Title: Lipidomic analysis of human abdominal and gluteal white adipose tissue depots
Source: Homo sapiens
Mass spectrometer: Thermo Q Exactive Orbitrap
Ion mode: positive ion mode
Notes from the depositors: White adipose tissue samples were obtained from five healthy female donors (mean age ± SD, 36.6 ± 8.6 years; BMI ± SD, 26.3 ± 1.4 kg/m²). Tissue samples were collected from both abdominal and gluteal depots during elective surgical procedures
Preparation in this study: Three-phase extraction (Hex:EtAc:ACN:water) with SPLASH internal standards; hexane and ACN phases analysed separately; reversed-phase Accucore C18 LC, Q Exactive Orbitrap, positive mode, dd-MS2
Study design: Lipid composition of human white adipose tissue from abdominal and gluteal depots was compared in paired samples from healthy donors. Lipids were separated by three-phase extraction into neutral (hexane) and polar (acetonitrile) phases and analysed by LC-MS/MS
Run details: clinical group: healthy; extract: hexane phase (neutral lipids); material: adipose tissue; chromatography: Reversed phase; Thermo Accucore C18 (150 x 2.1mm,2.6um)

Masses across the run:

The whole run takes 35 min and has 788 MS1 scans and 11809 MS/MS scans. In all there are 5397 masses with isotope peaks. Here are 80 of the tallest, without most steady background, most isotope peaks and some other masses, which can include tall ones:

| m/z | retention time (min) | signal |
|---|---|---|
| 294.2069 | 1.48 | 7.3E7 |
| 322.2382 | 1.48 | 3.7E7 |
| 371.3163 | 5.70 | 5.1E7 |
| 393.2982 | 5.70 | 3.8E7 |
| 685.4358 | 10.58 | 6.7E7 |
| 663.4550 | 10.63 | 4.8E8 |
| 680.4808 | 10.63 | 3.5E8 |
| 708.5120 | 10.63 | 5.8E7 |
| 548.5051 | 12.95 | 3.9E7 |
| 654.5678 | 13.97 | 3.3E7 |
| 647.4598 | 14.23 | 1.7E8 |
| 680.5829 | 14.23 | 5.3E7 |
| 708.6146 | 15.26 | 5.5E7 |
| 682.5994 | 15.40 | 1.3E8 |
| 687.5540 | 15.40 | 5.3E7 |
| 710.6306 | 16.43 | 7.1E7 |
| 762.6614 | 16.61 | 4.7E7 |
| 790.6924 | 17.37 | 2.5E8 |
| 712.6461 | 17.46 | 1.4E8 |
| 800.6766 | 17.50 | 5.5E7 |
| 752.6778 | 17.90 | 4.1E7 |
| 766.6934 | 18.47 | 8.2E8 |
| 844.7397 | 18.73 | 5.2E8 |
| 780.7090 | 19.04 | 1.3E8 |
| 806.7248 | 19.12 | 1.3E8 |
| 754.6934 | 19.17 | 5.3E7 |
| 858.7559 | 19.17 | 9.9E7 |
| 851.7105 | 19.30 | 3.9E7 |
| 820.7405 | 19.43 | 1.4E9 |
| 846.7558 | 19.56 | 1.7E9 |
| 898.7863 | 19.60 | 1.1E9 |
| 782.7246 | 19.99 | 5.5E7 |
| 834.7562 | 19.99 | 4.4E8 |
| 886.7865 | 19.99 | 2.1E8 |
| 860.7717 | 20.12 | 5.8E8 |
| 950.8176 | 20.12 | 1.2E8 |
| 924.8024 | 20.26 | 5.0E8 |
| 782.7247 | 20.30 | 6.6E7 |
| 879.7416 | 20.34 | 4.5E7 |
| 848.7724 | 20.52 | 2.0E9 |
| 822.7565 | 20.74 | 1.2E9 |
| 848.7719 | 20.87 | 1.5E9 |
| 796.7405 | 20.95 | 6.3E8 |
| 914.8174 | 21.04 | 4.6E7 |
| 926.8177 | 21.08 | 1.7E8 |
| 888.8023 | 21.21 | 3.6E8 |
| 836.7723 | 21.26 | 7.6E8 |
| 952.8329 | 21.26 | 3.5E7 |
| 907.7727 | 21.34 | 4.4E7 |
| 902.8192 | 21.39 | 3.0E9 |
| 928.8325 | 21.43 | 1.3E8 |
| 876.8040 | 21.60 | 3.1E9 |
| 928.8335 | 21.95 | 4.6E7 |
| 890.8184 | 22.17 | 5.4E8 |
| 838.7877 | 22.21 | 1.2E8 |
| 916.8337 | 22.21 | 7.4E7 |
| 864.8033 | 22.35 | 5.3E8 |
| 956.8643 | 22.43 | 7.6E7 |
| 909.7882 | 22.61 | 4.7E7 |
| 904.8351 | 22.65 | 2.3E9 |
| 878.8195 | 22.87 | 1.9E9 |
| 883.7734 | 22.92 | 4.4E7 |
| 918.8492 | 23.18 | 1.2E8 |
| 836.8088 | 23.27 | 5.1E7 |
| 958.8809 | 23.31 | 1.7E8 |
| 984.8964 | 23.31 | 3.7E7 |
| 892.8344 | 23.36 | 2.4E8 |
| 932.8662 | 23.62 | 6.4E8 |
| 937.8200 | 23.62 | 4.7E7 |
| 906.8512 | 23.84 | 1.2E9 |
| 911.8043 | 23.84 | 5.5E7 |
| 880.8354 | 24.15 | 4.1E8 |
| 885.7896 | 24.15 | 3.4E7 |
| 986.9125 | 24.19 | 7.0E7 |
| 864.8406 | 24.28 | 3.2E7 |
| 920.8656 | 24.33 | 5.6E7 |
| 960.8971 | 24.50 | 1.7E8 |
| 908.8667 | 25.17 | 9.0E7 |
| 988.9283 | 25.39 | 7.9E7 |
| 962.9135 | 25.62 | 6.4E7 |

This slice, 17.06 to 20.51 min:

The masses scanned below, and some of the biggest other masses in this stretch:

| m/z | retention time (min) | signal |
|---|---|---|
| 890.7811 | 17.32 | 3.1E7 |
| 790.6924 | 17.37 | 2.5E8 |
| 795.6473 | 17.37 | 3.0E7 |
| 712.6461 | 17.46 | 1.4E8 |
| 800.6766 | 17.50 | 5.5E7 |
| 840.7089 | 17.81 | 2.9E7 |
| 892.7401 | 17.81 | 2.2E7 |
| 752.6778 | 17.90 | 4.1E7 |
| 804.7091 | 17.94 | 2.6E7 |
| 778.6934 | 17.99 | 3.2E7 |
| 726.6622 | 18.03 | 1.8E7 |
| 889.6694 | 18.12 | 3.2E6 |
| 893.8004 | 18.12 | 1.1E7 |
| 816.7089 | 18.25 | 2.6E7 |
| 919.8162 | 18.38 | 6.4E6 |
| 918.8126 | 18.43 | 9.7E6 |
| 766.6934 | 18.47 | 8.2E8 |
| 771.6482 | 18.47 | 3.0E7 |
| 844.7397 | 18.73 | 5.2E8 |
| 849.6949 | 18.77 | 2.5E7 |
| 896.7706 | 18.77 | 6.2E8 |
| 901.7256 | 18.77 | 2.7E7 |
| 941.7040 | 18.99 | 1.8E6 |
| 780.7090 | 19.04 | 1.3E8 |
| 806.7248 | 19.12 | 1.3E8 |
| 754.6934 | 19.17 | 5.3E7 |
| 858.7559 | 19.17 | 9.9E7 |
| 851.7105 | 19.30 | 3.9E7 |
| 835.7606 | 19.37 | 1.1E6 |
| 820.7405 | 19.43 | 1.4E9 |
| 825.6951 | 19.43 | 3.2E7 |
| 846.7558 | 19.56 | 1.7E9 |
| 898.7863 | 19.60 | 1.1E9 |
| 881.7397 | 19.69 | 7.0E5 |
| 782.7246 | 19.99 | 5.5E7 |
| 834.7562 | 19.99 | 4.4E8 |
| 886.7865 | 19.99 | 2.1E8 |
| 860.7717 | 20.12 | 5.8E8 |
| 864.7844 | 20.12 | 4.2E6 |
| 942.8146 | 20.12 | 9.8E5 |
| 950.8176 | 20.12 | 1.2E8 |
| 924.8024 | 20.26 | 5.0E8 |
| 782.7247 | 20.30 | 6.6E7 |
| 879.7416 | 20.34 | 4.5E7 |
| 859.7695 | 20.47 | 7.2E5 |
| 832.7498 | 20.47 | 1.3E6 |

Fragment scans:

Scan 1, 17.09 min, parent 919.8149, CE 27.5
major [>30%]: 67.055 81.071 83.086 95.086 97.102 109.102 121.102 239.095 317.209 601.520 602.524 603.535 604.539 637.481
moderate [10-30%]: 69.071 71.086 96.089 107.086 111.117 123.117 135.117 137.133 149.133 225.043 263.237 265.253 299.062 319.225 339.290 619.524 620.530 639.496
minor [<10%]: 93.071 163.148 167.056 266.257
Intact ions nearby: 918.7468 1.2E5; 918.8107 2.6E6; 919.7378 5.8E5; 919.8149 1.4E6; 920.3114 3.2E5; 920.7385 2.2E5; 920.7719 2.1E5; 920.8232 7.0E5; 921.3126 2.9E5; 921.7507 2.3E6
Ion formula probably C57H108NO7+. The selected precursor is its M+1 isotope peak. Estimated probability 0.79.

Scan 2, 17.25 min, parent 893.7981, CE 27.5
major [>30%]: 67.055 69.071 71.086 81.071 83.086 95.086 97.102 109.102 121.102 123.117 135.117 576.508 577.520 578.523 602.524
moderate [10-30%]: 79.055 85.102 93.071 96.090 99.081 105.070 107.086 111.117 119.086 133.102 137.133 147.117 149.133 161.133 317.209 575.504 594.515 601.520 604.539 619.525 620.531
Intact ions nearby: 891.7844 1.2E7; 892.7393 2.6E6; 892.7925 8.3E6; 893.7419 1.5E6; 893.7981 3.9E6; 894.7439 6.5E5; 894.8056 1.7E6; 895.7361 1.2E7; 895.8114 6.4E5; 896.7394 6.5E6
Fragments with one fitting formula: 161.133 C12H17+, 147.117 C11H15+, 133.102 C10H13+, 119.086 C9H11+, 111.117 C8H15+, 109.102 C8H13+, 107.086 C8H11+, 105.070 C8H9+, 99.081 C6H11O+, 97.102 C7H13+, 95.086 C7H11+, 93.071 C7H9+, 85.102 C6H13+, 83.086 C6H11+, 81.071 C6H9+, 79.055 C6H7+, 71.086 C5H11+, 69.071 C5H9+, 67.055 C5H7+.

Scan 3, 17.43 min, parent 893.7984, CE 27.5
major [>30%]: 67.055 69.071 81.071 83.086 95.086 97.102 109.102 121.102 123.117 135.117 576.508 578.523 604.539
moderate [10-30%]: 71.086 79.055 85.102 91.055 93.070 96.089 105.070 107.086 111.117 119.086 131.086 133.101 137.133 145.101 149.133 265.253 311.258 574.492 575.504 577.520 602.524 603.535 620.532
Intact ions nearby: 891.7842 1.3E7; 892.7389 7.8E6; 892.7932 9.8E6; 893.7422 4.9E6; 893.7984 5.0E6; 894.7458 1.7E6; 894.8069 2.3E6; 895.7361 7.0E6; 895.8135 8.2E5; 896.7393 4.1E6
Fragments with one fitting formula: 145.101 C11H13+, 133.101 C10H13+, 131.086 C10H11+, 119.086 C9H11+, 111.117 C8H15+, 109.102 C8H13+, 107.086 C8H11+, 105.070 C8H9+, 97.102 C7H13+, 95.086 C7H11+, 93.070 C7H9+, 91.055 C7H7+, 85.102 C6H13+, 83.086 C6H11+, 81.071 C6H9+, 79.055 C6H7+, 71.086 C5H11+, 69.071 C5H9+, 67.055 C5H7+. Possible markers: 91.055 (benzyl or tropylium). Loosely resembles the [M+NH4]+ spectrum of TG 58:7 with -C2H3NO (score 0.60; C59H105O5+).

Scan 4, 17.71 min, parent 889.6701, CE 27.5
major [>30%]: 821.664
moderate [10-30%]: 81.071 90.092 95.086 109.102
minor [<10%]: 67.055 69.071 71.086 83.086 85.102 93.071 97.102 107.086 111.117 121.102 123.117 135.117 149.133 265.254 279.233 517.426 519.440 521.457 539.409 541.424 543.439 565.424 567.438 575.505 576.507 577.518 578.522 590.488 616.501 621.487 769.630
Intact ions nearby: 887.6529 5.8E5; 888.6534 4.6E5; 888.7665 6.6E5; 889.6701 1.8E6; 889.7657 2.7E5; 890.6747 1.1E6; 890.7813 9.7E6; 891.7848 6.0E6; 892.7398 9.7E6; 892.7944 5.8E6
Ion formula C55H94KO6+; adduct and structure open. This ion alone may not settle the call.

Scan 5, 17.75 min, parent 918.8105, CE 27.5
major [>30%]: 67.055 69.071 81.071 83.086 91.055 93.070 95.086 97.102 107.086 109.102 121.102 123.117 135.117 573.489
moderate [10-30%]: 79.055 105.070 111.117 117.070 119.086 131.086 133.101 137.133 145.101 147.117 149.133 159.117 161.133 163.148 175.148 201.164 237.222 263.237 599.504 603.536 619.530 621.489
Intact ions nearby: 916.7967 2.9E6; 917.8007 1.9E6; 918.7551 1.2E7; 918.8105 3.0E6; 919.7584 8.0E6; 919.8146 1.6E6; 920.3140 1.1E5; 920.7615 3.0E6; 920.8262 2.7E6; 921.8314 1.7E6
C57H108NO7+; most likely C57H104O7 as [M+NH4]+. No structure assigned. Estimated probability 0.80. The spectrum may be mixed.
Fragment ions: m/z 603.536 C39H71O4+; m/z 573.489 C37H65O4+; m/z 201.164 C15H21+; m/z 175.148 C13H19+; m/z 163.148 C12H19+; m/z 161.133 C12H17+; m/z 159.117 C12H15+; m/z 147.117 C11H15+; m/z 145.101 C11H13+; m/z 133.101 C10H13+; m/z 131.086 C10H11+; m/z 119.086 C9H11+; m/z 117.070 C9H9+; m/z 111.117 C8H15+; m/z 109.102 C8H13+; m/z 107.086 C8H11+; m/z 105.070 C8H9+; m/z 97.102 C7H13+; m/z 95.086 C7H11+; m/z 93.070 C7H9+; m/z 91.055 C7H7+; m/z 83.086 C6H11+; m/z 81.071 C6H9+; m/z 79.055 C6H7+; m/z 69.071 C5H9+; m/z 67.055 C5H7+

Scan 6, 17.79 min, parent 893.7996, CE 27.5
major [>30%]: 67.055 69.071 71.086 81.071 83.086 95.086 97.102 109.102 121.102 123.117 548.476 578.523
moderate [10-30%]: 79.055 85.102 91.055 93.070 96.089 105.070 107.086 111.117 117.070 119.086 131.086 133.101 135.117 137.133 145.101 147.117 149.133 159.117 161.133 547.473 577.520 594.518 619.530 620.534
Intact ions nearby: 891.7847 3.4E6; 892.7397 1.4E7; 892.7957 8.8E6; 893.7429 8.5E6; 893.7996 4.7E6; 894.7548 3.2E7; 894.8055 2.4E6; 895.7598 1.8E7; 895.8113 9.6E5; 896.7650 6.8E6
Ion formula probably C55H106NO7+. The spectrum may be mixed.

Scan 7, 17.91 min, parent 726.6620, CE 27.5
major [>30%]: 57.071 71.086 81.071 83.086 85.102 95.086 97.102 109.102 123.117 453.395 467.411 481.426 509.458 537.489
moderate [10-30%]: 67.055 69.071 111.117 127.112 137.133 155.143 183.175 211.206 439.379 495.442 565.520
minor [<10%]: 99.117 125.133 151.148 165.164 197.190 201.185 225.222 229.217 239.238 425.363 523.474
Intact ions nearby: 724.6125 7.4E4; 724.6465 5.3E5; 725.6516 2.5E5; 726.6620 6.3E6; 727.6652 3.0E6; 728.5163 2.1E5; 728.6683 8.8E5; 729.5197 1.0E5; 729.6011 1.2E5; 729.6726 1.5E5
[M+NH4]+ of TG 41:0, C44H84O6 (rule-based lipid annotation). Only the total of carbons and double bonds is known.
Fragment ions: m/z 565.520 C36H69O4+ (C8H19NO2 lost); m/z 537.489 C34H65O4+ (C10H23NO2 lost); m/z 523.474 C33H63O4+; m/z 509.458 C32H61O4+; m/z 495.442 C31H59O4+; m/z 481.426 C30H57O4+; m/z 467.411 C29H55O4+; m/z 453.395 C28H53O4+; m/z 439.379 C27H51O4+; m/z 425.363 C26H49O4+; m/z 239.238 C16H31O+; m/z 229.217 C14H29O2+; m/z 225.222 C15H29O+; m/z 211.206 C14H27O+; m/z 201.185 C12H25O2+; m/z 197.190 C13H25O+; m/z 183.175 C12H23O+; m/z 165.164 C12H21+; m/z 155.143 C10H19O+; m/z 151.148 C11H19+; m/z 127.112 C8H15O+; m/z 125.133 C9H17+; m/z 111.117 C8H15+; m/z 109.102 C8H13+; m/z 99.117 C7H15+; m/z 97.102 C7H13+; m/z 95.086 C7H11+; m/z 85.102 C6H13+; m/z 83.086 C6H11+; m/z 81.071 C6H9+; m/z 71.086 C5H11+; m/z 69.071 C5H9+; m/z 67.055 C5H7+; m/z 57.071 C4H9+

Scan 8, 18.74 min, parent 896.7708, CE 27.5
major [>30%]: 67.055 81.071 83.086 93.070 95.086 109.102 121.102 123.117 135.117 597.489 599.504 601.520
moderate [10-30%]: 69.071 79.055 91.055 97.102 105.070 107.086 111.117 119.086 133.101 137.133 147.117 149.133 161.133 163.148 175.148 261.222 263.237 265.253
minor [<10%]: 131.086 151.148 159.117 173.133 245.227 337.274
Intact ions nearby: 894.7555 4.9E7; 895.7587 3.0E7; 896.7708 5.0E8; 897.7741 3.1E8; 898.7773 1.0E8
[M+NH4]+ of TG 54:6, C57H98O6 (rule-based lipid annotation). Only the total of carbons and double bonds is known.
Fragment ions: m/z 601.520 C39H69O4+; m/z 599.504 C39H67O4+; m/z 245.227 C18H29+; m/z 175.148 C13H19+; m/z 173.133 C13H17+; m/z 163.148 C12H19+; m/z 161.133 C12H17+; m/z 159.117 C12H15+; m/z 151.148 C11H19+; m/z 147.117 C11H15+; m/z 133.101 C10H13+; m/z 131.086 C10H11+; m/z 119.086 C9H11+; m/z 111.117 C8H15+; m/z 109.102 C8H13+; m/z 107.086 C8H11+; m/z 105.070 C8H9+; m/z 97.102 C7H13+; m/z 95.086 C7H11+; m/z 93.070 C7H9+; m/z 91.055 C7H7+; m/z 83.086 C6H11+; m/z 81.071 C6H9+; m/z 79.055 C6H7+; m/z 69.071 C5H9+; m/z 67.055 C5H7+

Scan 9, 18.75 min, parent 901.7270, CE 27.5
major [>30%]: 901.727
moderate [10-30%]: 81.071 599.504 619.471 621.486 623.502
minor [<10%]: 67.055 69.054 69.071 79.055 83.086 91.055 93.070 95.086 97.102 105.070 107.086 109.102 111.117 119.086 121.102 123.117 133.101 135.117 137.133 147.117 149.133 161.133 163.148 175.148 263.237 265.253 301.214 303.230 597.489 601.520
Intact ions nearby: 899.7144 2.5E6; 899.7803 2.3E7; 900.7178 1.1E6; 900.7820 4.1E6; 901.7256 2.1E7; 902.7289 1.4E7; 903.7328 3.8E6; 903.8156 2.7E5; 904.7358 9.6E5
Appears at about the same time as scan 8, and the two masses fit one molecule, C57H98O6, as [M+NH4]+ there and [M+Na]+ here. The ion is then C57H98NaO6+.
Fragment ions: m/z 901.727 precursor; m/z 621.486 C39H66NaO4+; m/z 597.489 C37H66NaO4+; m/z 265.253 C18H33O+; m/z 263.237 C18H31O+; m/z 175.148 C13H19+; m/z 163.148 C12H19+; m/z 161.133 C12H17+; m/z 147.117 C11H15+; m/z 133.101 C10H13+; m/z 119.086 C9H11+; m/z 111.117 C8H15+; m/z 109.102 C8H13+; m/z 107.086 C8H11+; m/z 105.070 C8H9+; m/z 97.102 C7H13+; m/z 95.086 C7H11+; m/z 93.070 C7H9+; m/z 91.055 C7H7+; m/z 83.086 C6H11+; m/z 81.071 C6H9+; m/z 79.055 C6H7+; m/z 69.071 C5H9+; m/z 67.055 C5H7+

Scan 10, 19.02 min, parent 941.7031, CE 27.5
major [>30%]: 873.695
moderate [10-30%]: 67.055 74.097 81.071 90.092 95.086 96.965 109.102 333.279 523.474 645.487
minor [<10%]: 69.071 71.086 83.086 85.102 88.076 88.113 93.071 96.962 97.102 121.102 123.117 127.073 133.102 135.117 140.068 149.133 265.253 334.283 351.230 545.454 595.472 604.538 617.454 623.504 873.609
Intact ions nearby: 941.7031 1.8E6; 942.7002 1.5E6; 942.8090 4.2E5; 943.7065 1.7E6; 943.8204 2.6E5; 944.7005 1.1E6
Ion formula C59H98KO6+; adduct and structure open. This ion alone may not settle the call.

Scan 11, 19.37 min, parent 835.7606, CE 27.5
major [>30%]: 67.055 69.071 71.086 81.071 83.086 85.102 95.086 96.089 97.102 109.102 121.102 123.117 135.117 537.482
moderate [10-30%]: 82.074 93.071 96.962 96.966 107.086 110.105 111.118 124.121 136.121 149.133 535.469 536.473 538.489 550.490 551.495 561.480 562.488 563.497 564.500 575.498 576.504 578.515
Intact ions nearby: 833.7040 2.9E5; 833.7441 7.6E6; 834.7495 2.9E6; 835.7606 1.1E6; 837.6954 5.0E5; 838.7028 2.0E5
Fragments with one fitting formula: 111.118 C8H15+, 109.102 C8H13+, 107.086 C8H11+, 97.102 C7H13+, 95.086 C7H11+, 93.071 C7H9+, 85.102 C6H13+, 83.086 C6H11+, 81.071 C6H9+, 71.086 C5H11+, 69.071 C5H9+, 67.055 C5H7+.

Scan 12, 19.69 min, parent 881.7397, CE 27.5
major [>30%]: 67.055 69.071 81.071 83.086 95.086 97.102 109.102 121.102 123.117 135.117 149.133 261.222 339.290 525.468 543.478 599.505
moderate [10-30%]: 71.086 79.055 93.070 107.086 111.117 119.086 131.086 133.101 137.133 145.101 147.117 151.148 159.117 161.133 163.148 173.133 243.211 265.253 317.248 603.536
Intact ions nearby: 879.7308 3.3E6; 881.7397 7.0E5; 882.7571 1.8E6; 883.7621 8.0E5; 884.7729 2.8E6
Fragments with one fitting formula: 173.133 C13H17+, 163.148 C12H19+, 159.117 C12H15+, 151.148 C11H19+, 147.117 C11H15+, 145.101 C11H13+, 133.101 C10H13+, 131.086 C10H11+, 119.086 C9H11+, 111.117 C8H15+, 109.102 C8H13+, 107.086 C8H11+, 97.102 C7H13+, 95.086 C7H11+, 93.070 C7H9+, 83.086 C6H11+, 81.071 C6H9+, 79.055 C6H7+, 71.086 C5H11+, 69.071 C5H9+, 67.055 C5H7+.

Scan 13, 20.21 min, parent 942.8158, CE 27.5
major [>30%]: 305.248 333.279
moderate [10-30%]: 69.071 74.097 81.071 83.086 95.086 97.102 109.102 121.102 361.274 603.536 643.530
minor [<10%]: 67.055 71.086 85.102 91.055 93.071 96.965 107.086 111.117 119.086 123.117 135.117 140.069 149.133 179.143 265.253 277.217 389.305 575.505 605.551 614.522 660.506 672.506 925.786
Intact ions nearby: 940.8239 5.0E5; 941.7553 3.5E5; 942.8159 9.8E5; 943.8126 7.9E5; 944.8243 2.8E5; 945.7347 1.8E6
Fragments with one fitting formula: 111.117 C8H15+, 109.102 C8H13+, 107.086 C8H11+, 97.102 C7H13+, 95.086 C7H11+, 93.071 C7H9+, 83.086 C6H11+, 81.071 C6H9+, 74.097 C4H12N+, 71.086 C5H11+, 69.071 C5H9+, 67.055 C5H7+.

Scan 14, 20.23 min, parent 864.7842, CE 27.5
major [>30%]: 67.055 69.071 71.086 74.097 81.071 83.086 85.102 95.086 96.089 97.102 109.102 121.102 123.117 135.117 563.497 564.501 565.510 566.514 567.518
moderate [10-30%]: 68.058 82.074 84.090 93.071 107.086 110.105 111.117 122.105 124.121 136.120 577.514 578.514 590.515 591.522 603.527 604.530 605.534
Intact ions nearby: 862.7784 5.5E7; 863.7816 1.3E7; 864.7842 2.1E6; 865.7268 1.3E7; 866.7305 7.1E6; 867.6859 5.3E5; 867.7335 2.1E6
Fragments with one fitting formula: 111.117 C8H15+, 109.102 C8H13+, 107.086 C8H11+, 97.102 C7H13+, 95.086 C7H11+, 93.071 C7H9+, 85.102 C6H13+, 83.086 C6H11+, 81.071 C6H9+, 74.097 C4H12N+, 71.086 C5H11+, 69.071 C5H9+, 67.055 C5H7+.

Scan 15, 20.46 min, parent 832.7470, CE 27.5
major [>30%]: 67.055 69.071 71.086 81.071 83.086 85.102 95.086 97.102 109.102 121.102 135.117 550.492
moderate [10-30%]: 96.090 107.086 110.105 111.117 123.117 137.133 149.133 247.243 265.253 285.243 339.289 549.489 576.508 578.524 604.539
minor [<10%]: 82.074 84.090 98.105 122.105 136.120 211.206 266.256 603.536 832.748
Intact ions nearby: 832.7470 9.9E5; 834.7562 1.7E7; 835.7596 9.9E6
Ion formula probably C53H99O6+.

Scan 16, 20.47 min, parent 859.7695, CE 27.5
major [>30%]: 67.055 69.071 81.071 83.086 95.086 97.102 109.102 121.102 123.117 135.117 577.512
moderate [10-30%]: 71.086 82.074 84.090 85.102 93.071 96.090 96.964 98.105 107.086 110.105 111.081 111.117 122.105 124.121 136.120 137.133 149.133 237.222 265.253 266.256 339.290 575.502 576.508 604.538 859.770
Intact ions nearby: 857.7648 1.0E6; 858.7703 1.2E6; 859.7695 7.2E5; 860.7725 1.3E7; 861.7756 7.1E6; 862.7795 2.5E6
Ion formula probably C55H101O6+.

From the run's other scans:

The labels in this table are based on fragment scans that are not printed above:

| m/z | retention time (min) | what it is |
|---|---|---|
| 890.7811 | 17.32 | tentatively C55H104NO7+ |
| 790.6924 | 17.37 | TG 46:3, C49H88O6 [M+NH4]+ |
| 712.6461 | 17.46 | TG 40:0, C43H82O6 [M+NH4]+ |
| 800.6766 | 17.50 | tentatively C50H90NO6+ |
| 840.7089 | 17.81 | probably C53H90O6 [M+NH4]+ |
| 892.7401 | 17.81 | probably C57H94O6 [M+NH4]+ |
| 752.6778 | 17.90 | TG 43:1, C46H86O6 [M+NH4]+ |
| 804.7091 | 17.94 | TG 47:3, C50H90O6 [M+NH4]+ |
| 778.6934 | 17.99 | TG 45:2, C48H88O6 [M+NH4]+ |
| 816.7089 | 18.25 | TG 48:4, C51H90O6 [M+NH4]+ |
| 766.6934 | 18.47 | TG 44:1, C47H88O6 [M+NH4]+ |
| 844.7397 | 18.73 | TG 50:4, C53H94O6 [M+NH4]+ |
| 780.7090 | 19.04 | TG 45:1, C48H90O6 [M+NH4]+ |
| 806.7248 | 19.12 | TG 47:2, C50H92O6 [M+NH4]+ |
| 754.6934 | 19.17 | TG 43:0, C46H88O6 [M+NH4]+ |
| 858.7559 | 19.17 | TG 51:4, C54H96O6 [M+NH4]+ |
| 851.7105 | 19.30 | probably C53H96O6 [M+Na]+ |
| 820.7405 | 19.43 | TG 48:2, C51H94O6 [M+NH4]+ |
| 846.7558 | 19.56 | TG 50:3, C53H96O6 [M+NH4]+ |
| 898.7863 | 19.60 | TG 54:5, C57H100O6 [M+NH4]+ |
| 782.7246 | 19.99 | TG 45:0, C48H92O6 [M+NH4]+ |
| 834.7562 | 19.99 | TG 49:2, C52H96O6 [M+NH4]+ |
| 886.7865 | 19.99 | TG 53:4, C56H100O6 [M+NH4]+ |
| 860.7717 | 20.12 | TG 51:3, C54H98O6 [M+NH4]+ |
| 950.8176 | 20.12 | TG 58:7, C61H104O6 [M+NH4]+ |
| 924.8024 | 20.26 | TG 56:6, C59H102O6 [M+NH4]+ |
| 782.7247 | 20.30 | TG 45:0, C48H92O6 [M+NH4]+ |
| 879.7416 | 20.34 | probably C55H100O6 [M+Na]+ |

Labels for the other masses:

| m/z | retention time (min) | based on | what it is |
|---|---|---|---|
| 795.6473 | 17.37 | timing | probably [M+Na]+ of the molecule that gives 790.6924 (TG 46:3) |
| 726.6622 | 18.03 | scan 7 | TG 41:0, C44H84O6 [M+NH4]+ |
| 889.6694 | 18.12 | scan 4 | probably C55H94KO6+ |
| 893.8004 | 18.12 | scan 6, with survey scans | probably an isotope peak of 892.7972 |
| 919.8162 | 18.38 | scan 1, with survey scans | probably an isotope peak of 918.8126 |
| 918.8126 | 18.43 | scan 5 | probably C57H104O7 [M+NH4]+ (the spectrum may be mixed) |
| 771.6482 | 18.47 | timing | probably [M+Na]+ of the molecule that gives 766.6934 (TG 44:1) |
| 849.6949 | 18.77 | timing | probably [M+Na]+ of the molecule that gives 844.7397 (TG 50:4) |
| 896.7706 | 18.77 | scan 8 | TG 54:6, C57H98O6 [M+NH4]+ |
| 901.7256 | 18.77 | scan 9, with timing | probably [M+Na]+ of the molecule that gives 896.7706 (TG 54:6) |
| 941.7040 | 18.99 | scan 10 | probably C59H98KO6+ |
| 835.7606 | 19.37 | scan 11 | unknown |
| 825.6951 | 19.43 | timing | probably [M+Na]+ of the molecule that gives 820.7405 (TG 48:2) |
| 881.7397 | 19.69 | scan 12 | unknown |
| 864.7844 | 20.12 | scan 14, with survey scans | probably an isotope peak of 860.7717 |
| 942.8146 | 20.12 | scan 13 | unknown |
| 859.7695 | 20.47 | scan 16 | perhaps an isotope peak of C55H101O6+ |
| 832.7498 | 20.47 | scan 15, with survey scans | probably an isotope peak of 831.7421 |

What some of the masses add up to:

- At 17.37 min, 2 masses probably come from one molecule, TG 46:3 (C49H88O6): 790.6924 [M+NH4]+ and 795.6473 [M+Na]+.
- At 18.47 min, 2 masses probably come from one molecule, TG 44:1 (C47H88O6): 766.6934 [M+NH4]+ and 771.6482 [M+Na]+.
- At 18.73 min, 2 masses probably come from one molecule, TG 50:4 (C53H94O6): 844.7397 [M+NH4]+ and 849.6949 [M+Na]+.
- At 18.77 min, 2 masses probably come from one molecule, TG 54:6 (C57H98O6): 896.7706 [M+NH4]+ and 901.7256 [M+Na]+.
- At 19.43 min, 2 masses probably come from one molecule, TG 48:2 (C51H94O6): 820.7405 [M+NH4]+ and 825.6951 [M+Na]+.